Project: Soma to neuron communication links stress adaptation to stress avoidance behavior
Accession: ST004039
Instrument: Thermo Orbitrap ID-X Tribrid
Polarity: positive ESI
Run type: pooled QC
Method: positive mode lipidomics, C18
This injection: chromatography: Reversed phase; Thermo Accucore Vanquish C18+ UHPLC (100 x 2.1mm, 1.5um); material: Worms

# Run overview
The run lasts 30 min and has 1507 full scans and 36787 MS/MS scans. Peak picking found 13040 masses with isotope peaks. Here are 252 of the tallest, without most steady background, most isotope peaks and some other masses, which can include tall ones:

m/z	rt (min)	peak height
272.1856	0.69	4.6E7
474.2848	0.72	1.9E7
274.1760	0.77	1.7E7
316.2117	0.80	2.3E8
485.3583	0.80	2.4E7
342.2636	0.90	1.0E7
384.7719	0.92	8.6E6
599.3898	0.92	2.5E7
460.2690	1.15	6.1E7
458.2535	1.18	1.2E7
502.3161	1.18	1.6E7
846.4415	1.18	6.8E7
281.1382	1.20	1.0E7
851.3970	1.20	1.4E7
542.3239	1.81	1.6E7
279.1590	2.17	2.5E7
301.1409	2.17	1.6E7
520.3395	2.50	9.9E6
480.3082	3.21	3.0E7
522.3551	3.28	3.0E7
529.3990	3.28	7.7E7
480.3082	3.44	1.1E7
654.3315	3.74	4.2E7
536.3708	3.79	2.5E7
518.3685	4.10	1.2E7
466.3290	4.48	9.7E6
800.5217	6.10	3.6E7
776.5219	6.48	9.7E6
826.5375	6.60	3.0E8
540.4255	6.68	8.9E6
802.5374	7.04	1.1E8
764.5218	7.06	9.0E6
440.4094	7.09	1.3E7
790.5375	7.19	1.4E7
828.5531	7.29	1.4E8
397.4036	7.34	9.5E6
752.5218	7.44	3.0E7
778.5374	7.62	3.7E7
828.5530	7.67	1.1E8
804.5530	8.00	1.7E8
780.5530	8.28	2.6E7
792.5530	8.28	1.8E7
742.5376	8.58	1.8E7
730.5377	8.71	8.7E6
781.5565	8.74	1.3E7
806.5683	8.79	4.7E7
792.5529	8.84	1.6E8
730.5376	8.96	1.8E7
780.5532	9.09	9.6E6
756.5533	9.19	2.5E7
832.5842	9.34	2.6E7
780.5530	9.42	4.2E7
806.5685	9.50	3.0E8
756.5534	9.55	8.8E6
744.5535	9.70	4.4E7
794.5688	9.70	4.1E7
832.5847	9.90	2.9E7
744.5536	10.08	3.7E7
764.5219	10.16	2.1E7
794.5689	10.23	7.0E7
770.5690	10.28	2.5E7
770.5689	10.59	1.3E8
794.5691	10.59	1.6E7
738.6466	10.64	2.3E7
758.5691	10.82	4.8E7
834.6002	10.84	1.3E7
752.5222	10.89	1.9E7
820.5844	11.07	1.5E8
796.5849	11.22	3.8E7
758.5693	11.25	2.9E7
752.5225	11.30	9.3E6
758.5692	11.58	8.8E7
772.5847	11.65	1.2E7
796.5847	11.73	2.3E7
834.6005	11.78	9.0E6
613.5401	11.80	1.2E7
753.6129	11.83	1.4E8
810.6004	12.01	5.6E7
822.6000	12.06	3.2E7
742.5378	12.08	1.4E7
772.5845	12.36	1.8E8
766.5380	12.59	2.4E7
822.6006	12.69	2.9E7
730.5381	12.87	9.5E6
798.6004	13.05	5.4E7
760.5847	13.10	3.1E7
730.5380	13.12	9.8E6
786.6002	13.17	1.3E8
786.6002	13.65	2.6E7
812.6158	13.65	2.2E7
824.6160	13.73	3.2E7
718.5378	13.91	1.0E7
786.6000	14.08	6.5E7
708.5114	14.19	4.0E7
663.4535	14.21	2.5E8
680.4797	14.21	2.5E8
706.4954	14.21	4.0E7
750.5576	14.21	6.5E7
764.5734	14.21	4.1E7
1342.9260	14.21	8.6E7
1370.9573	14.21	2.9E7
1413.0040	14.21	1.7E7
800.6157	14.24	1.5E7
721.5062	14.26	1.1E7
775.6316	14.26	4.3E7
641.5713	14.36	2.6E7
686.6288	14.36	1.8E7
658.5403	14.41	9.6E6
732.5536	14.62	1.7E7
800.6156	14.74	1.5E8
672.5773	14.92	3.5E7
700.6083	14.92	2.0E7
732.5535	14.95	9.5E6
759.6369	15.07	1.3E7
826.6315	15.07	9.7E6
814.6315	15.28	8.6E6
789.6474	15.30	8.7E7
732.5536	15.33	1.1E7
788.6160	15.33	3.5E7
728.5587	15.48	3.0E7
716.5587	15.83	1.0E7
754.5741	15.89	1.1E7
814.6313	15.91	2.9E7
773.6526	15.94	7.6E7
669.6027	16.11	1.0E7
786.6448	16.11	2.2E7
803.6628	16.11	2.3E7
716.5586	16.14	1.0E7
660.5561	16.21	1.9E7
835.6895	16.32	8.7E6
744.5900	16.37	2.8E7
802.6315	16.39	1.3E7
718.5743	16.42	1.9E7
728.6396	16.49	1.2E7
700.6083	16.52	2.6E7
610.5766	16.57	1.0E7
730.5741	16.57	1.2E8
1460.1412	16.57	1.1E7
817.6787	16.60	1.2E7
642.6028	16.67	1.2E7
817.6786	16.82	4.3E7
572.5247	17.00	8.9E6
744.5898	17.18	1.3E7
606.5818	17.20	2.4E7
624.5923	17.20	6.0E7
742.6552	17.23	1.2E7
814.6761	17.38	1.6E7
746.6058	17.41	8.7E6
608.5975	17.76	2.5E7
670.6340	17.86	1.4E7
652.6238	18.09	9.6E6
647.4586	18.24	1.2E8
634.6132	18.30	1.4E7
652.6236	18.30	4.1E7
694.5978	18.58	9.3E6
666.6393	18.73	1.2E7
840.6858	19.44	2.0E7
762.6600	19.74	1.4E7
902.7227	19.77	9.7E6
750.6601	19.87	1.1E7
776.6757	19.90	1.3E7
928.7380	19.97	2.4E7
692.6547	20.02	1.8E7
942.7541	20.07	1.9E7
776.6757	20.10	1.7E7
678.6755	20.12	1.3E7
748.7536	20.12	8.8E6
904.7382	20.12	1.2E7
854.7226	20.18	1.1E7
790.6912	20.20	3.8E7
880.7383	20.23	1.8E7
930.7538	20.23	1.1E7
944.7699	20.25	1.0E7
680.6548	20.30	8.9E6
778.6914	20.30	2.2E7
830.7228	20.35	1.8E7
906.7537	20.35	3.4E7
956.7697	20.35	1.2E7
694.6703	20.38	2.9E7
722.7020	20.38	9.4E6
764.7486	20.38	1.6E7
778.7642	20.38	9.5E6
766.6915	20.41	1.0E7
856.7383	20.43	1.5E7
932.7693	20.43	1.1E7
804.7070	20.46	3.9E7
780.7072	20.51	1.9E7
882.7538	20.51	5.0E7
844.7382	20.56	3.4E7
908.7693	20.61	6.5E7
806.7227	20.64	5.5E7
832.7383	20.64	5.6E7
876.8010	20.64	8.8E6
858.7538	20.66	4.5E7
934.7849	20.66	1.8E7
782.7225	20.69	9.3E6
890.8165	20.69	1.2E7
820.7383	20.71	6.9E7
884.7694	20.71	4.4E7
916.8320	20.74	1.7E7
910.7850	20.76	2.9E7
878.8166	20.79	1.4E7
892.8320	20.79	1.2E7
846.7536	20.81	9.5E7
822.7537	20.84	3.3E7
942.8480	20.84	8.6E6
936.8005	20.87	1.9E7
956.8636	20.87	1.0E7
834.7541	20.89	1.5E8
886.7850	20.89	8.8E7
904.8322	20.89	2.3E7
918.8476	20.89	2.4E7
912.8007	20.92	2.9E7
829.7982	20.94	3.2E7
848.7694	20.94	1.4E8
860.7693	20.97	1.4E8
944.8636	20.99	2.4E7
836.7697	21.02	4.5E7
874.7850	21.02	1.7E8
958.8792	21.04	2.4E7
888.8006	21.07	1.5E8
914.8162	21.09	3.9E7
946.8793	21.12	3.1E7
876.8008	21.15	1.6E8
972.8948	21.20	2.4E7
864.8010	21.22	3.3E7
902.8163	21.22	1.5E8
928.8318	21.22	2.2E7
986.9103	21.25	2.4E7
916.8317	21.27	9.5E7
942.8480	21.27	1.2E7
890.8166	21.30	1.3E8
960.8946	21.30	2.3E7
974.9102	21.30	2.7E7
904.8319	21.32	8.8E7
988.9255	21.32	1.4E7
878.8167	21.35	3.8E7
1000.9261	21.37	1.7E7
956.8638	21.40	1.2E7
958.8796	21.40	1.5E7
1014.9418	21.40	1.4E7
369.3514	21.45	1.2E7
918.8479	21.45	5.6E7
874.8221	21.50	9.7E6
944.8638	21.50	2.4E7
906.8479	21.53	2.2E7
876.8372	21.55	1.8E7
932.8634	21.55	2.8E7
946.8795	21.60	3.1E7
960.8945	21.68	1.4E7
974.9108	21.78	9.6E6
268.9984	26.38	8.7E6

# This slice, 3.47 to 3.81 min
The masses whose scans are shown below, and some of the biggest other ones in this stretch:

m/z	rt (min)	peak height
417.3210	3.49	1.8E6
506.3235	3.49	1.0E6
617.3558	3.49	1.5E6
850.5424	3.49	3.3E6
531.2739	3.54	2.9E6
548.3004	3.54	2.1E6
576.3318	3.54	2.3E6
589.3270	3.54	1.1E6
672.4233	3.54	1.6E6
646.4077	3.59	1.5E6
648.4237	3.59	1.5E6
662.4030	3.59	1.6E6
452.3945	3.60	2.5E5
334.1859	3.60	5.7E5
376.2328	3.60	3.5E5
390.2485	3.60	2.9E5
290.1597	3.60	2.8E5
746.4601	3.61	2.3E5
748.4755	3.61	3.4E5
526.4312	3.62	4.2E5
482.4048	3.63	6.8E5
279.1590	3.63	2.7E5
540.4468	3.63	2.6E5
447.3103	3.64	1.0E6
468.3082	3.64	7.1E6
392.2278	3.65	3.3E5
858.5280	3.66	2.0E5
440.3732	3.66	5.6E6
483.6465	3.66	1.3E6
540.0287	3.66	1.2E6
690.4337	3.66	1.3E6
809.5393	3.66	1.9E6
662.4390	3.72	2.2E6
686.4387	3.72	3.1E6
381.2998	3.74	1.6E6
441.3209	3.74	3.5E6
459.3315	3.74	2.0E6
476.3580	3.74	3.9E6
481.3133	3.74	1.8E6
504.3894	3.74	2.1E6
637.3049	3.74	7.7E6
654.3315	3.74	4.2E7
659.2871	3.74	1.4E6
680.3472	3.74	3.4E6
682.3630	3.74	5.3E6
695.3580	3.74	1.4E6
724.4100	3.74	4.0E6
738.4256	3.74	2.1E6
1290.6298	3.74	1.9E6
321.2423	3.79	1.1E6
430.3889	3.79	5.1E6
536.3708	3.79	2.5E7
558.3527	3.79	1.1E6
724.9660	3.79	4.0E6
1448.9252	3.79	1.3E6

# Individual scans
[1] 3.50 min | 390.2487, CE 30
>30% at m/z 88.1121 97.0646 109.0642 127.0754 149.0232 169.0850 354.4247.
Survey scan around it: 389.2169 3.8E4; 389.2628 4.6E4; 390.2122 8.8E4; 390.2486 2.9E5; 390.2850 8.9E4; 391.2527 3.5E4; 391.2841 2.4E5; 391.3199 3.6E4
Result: Tentative composition C19H36NO7+. (p = 0.66).
Fragment ions:
88.1121: C5H14N+
97.0646: C6H9O+
109.0642: C7H9O+
127.0754: C7H11O2+
149.0232: C8H5O3+
169.0850: C9H13O3+

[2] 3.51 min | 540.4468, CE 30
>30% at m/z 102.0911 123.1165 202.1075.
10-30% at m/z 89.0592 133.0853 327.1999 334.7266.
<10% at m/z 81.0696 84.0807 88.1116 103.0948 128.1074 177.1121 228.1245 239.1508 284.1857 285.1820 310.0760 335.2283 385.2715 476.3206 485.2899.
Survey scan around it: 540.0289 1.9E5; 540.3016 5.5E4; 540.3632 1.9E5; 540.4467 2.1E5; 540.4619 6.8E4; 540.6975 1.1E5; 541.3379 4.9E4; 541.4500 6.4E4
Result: The ion is C28H62NO8+. A better scan would help confirm this. (p = 0.97) The spectrum may be mixed.
Fragment ions:
81.0696: C6H9+
123.1165: C9H15+
202.1075: C9H16NO4+
284.1857: C15H26NO4+
327.1999: C14H31O8+

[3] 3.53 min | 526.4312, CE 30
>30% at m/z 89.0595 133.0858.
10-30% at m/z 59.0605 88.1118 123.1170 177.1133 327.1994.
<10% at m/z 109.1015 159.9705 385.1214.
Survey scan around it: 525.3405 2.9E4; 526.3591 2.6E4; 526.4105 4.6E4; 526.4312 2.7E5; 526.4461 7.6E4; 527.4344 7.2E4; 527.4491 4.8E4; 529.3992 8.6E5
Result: Likely formula C27H56O8 ([M+NH4]+, ion C27H60NO8+). (p = 0.86).
Ranked candidates for C27H56O8 [M+NH4]+:
CCCCCCCCCCCCCOCCOCCOCCOCCOCCOCCOCCO (0.26)
CCCCCCCCCCCC(C)OCCOCCOCCOCCOCCOCCOCCO (in silico) (0.06)
other (0.68)
Fragment ions:
109.1015: C8H13+
123.1170: C9H15+

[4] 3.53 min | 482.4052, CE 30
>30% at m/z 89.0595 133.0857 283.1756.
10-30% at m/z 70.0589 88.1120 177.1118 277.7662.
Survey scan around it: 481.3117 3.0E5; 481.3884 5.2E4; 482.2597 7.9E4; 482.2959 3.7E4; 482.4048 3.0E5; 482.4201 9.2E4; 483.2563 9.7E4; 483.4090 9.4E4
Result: Likely formula C25H52O7 ([M+NH4]+, ion C25H56NO7+). (p = 0.93).
Ranked candidates for C25H52O7 [M+NH4]+:
CCCCCCCCCCCCCOCCOCCOCCOCCOCCOCCO (0.28)
CCCCCCCCCCCC(C)OCCOCCOCCOCCOCCOCCO (in silico) (0.06)
other (0.66)

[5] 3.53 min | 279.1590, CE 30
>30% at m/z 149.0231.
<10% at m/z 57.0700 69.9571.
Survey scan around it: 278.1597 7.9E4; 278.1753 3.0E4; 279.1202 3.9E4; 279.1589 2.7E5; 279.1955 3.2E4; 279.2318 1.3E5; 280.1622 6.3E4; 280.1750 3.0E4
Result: Likely formula C16H22O4 ([M+H]+, ion C16H23O4+). (p = 0.90). Class: Benzene and substituted derivatives.
Ranked candidates for C16H22O4 [M+H]+:
Diisobutyl phthalate, CC(C)COC(=O)c1ccccc1C(=O)OCC(C)C (0.29)
Dibutyl phthalate, CCCCOC(=O)c1ccccc1C(=O)OCCCC (0.12)
MEHP, CCCCC(CC)COC(=O)c1ccccc1C(=O)O (0.04)
Octyl hydrogen phthalate, CCCCCCCCOC(=O)c1ccccc1C(=O)O (0.04)
other (0.51)
Fragment ions:
149.0231: C8H5O3+

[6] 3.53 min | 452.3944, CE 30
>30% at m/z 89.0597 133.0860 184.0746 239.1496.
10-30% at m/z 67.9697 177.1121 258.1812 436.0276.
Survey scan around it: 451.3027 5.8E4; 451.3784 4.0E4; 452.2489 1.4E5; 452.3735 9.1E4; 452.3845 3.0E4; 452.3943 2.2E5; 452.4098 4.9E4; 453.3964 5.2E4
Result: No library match. No formula scored well. Low-mass fragments fit 133.0860 C6H13O3+, 89.0597 C4H9O2+. The spectrum may be mixed.

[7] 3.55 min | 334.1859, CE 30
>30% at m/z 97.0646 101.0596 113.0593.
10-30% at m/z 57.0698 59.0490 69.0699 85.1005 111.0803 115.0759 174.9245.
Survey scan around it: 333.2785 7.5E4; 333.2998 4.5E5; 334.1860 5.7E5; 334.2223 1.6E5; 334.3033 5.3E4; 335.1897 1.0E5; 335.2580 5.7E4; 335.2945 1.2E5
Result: The ion is C15H28NO7+. (p = 0.95).
Fragment ions:
57.0698: C4H9+
59.0490: C3H7O+
69.0699: C5H9+
85.1005: C6H13+
97.0646: C6H9O+
101.0596: C5H9O2+
111.0803: C7H11O+
113.0593: C6H9O2+
115.0759: C6H11O2+

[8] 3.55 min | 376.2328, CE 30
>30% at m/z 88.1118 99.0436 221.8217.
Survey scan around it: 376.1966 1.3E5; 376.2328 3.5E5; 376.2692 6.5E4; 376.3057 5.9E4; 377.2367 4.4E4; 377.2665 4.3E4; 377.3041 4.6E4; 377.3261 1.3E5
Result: Tentative composition C18H34NO7+. Another ion of the same compound would help confirm this. (p = 0.71).
Fragment ions:
88.1118: C5H14N+
99.0436: C5H7O2+

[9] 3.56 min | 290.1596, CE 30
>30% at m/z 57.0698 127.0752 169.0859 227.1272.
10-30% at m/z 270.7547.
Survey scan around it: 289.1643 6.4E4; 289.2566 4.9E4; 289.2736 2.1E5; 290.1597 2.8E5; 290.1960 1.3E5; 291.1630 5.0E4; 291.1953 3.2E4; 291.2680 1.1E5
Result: Tentative composition C13H24NO6+. (p = 0.80).
Fragment ions:
57.0698: C4H9+
127.0752: C7H11O2+
169.0859: C9H13O3+
227.1272: C12H19O4+

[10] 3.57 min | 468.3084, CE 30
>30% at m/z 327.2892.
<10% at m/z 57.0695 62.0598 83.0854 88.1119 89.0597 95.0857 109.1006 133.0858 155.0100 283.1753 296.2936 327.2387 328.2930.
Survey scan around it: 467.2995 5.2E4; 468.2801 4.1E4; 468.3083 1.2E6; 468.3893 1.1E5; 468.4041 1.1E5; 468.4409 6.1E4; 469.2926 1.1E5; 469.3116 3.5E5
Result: Level 3: LPE 17:0 | C22H46NO7P | [M+H]+.
Fragment ions:
62.0598: C2H8NO+
88.1119: C5H14N+
89.0597: C4H9O2+
109.1006: C8H13+
133.0858: C6H13O3+
296.2936: C19H38NO+
327.2892: C20H39O3+

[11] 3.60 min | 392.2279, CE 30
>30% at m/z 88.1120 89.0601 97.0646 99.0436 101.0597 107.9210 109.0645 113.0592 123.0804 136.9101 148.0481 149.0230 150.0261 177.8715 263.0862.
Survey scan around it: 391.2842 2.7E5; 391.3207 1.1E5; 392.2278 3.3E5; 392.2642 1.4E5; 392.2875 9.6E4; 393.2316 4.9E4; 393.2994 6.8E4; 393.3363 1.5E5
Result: Tentative composition C18H34NO8+. A better scan would help confirm this. (p = 0.78) The spectrum may be mixed.
Fragment ions:
88.1120: C5H14N+
89.0601: C4H9O2+
97.0646: C6H9O+
99.0436: C5H7O2+
101.0597: C5H9O2+
109.0645: C7H9O+
113.0592: C6H9O2+
123.0804: C8H11O+
149.0230: C8H5O3+

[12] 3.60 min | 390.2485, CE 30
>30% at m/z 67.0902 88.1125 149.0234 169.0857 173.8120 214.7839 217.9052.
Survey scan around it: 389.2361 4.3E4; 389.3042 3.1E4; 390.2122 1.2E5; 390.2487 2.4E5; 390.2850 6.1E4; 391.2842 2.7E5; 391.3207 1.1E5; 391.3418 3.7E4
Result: Tentative composition C19H36NO7+. A better scan would help confirm this. (p = 0.90).
Fragment ions:
88.1125: C5H14N+
149.0234: C8H5O3+
169.0857: C9H13O3+

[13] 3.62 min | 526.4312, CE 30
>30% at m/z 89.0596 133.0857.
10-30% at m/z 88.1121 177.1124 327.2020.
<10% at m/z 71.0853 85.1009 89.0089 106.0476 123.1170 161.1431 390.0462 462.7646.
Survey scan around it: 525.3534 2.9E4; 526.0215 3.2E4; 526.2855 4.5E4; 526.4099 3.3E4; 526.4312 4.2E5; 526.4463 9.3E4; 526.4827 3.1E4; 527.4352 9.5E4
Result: Likely formula C27H56O8 ([M+NH4]+, ion C27H60NO8+). (p = 0.96). Class: Organooxygen compounds.
Ranked candidates for C27H56O8 [M+NH4]+:
CCCCCCCCCCCCCOCCOCCOCCOCCOCCOCCOCCO (0.19)
CCCCCCCCCCCC(C)OCCOCCOCCOCCOCCOCCOCCO (in silico) (0.10)
other (0.71)
Fragment ions:
71.0853: C5H11+
85.1009: C6H13+
123.1170: C9H15+

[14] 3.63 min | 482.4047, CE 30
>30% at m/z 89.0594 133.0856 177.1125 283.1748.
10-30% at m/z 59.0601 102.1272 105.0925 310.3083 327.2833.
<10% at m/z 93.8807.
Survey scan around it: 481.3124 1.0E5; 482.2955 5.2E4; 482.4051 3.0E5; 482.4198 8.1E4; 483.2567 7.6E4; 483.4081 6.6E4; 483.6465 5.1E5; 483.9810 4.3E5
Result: Likely formula C25H52O7 ([M+NH4]+, ion C25H56NO7+). (p = 0.91).
Ranked candidates for C25H52O7 [M+NH4]+:
CCCCCCCCCCCCCOCCOCCOCCOCCOCCOCCO (0.28)
CCCCCCCCCCCC(C)OCCOCCOCCOCCOCCOCCO (in silico) (0.06)
other (0.66)
Fragment ions:
283.1748: C12H27O7+

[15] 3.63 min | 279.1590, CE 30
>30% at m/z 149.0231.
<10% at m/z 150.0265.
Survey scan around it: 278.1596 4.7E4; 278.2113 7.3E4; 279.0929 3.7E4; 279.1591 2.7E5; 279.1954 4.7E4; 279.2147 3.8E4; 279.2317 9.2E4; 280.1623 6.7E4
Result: Likely formula C16H22O4 ([M+H]+, ion C16H23O4+). (p = 0.95).
Ranked candidates for C16H22O4 [M+H]+:
Dibutyl phthalate, CCCCOC(=O)c1ccccc1C(=O)OCCCC (0.26)
Octyl hydrogen phthalate, CCCCCCCCOC(=O)c1ccccc1C(=O)O (0.05)
Diisobutyl phthalate, CC(C)COC(=O)c1ccccc1C(=O)OCC(C)C (0.03)
other (0.66)
Fragment ions:
149.0231: C8H5O3+

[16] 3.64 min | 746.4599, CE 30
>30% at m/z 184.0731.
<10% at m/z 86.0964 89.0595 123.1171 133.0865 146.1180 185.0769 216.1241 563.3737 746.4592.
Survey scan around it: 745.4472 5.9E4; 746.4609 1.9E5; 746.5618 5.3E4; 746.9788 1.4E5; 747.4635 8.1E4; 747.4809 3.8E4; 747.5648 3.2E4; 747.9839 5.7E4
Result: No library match. No formula scored well. Low-mass fragments fit 89.0595 C4H9O2+, 86.0964 C5H12N+. The spectrum may be mixed.

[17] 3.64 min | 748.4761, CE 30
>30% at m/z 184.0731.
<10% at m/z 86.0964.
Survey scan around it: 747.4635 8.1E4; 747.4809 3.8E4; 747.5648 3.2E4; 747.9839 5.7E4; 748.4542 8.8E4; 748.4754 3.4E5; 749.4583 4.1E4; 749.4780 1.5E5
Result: A weak lead: PC 30:3;O3, C38H70NO11P, [M+H]+. (p = 0.60).
Fragment ions:
86.0964: C5H12N+
184.0731: C5H15NO4P+

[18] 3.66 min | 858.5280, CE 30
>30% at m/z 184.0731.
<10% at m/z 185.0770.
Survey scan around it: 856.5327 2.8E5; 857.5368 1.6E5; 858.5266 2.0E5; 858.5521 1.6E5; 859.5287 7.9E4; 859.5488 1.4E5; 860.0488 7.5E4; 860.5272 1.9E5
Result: Tentative composition C46H78NNaO10P+. Another ion of the same compound would help confirm this. (p = 0.67)

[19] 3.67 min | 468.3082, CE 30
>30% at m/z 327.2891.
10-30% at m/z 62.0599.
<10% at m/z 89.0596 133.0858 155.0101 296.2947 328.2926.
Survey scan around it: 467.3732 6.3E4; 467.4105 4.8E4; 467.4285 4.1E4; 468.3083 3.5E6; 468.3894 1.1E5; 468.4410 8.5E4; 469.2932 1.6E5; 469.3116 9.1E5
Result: Level 3: LPE 17:0 | C22H46NO7P | [M+H]+.
Fragment ions:
62.0599: C2H8NO+
155.0101: C3H8O5P+
296.2947: C19H38NO+
327.2891: C20H39O3+

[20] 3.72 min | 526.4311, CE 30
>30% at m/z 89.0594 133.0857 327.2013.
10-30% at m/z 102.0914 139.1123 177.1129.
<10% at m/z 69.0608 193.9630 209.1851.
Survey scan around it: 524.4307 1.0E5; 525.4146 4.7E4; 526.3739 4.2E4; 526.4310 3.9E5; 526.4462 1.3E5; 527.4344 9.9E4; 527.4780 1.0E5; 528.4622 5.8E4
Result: The ion is C27H60NO8+. (p = 0.99).
Fragment ions:
139.1123: C9H15O+
327.2013: C14H31O8+

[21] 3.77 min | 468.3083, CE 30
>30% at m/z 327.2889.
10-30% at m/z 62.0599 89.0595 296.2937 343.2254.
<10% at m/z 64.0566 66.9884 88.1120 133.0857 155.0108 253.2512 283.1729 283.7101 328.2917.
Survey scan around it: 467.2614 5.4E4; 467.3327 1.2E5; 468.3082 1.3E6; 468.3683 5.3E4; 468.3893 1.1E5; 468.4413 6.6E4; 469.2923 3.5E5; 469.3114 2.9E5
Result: Fragments are those of a lysophosphatidylethanolamine. Mass fits LPE 17:0, C22H46NO7P, as [M+H]+. The spectrum gives chain length, not branching or attachment site.
Fragment ions:
62.0599: C2H8NO+
88.1120: C5H14N+
89.0595: C4H9O2+
133.0857: C6H13O3+
155.0108: C3H8O5P+
253.2512: C17H33O+
296.2937: C19H38NO+
327.2889: C20H39O3+

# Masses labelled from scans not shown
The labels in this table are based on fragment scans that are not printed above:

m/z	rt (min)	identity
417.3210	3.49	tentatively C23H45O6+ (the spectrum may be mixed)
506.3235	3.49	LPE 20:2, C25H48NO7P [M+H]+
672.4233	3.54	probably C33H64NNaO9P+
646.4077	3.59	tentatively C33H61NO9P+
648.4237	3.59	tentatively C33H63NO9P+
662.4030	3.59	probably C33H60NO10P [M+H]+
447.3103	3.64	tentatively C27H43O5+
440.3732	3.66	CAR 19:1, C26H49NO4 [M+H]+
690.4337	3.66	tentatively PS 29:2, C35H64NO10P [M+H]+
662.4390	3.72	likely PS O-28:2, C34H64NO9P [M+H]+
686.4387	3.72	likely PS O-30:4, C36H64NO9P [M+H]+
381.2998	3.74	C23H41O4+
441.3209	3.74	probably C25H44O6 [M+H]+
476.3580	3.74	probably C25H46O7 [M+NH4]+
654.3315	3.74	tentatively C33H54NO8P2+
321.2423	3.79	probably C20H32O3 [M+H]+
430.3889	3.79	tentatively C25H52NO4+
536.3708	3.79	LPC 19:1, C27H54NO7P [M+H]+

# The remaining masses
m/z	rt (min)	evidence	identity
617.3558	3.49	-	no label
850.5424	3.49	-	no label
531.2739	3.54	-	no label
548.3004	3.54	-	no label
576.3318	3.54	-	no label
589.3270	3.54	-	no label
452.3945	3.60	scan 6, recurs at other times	no label (perhaps background, or a peak's tail)
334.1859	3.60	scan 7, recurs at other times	C15H28NO7+ (perhaps background, or a peak's tail)
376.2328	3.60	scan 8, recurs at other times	tentatively C18H34NO7+ (perhaps background, or a peak's tail)
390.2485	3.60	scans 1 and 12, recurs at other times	tentatively C19H36NO7+ (perhaps background, or a peak's tail)
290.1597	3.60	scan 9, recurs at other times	tentatively C13H24NO6+ (perhaps background, or a peak's tail)
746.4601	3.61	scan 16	no label
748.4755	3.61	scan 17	tentatively PC 30:3;O3, C38H70NO11P [M+H]+
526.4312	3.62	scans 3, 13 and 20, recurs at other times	probably C27H56O8 [M+NH4]+ (perhaps background, or a peak's tail)
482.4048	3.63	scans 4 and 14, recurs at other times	probably C25H52O7 [M+NH4]+ (perhaps background, or a peak's tail)
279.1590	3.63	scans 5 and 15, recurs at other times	probably C16H22O4 [M+H]+ (perhaps background, or a peak's tail)
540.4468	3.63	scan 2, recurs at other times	probably C28H62NO8+ (the spectrum may be mixed) (perhaps background, or a peak's tail)
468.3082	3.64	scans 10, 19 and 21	LPE 17:0, C22H46NO7P [M+H]+
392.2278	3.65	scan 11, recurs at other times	tentatively C18H34NO8+ (the spectrum may be mixed) (perhaps background, or a peak's tail)
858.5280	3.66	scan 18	tentatively C46H78NNaO10P+
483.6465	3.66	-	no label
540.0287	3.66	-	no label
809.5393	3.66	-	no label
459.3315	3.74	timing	probably [M+H]+ of the molecule that gives 476.3580 (C25H46O7)
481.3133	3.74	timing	probably [M+Na]+ of the molecule that gives 476.3580 (C25H46O7)
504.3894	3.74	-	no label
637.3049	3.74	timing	probably [M+H]+ of the molecule that gives 654.3315 (tentatively C33H50O8P2)
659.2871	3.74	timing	probably [M+Na]+ of the molecule that gives 654.3315 (tentatively C33H50O8P2)
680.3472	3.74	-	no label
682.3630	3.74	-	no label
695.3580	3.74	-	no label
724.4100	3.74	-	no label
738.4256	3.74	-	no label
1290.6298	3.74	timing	probably [2M+NH4]+ of the molecule that gives 654.3315 (tentatively C33H50O8P2)
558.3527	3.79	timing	probably [M+Na]+ of the molecule that gives 536.3708 (LPC 19:1)
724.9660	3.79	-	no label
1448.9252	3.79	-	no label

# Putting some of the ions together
- At 3.74 min, 3 masses probably come from one molecule, C25H46O7: 476.3580 [M+NH4]+, 459.3315 [M+H]+ and 481.3133 [M+Na]+.
- At 3.74 min, 4 masses probably come from one molecule, C33H50O8P2: 654.3315 [M+NH4]+, 637.3049 [M+H]+, 659.2871 [M+Na]+ and 1290.6298 [2M+NH4]+.
- At 3.79 min, 2 masses probably come from one molecule, LPC 19:1 (C27H54NO7P): 536.3708 [M+H]+ and 558.3527 [M+Na]+.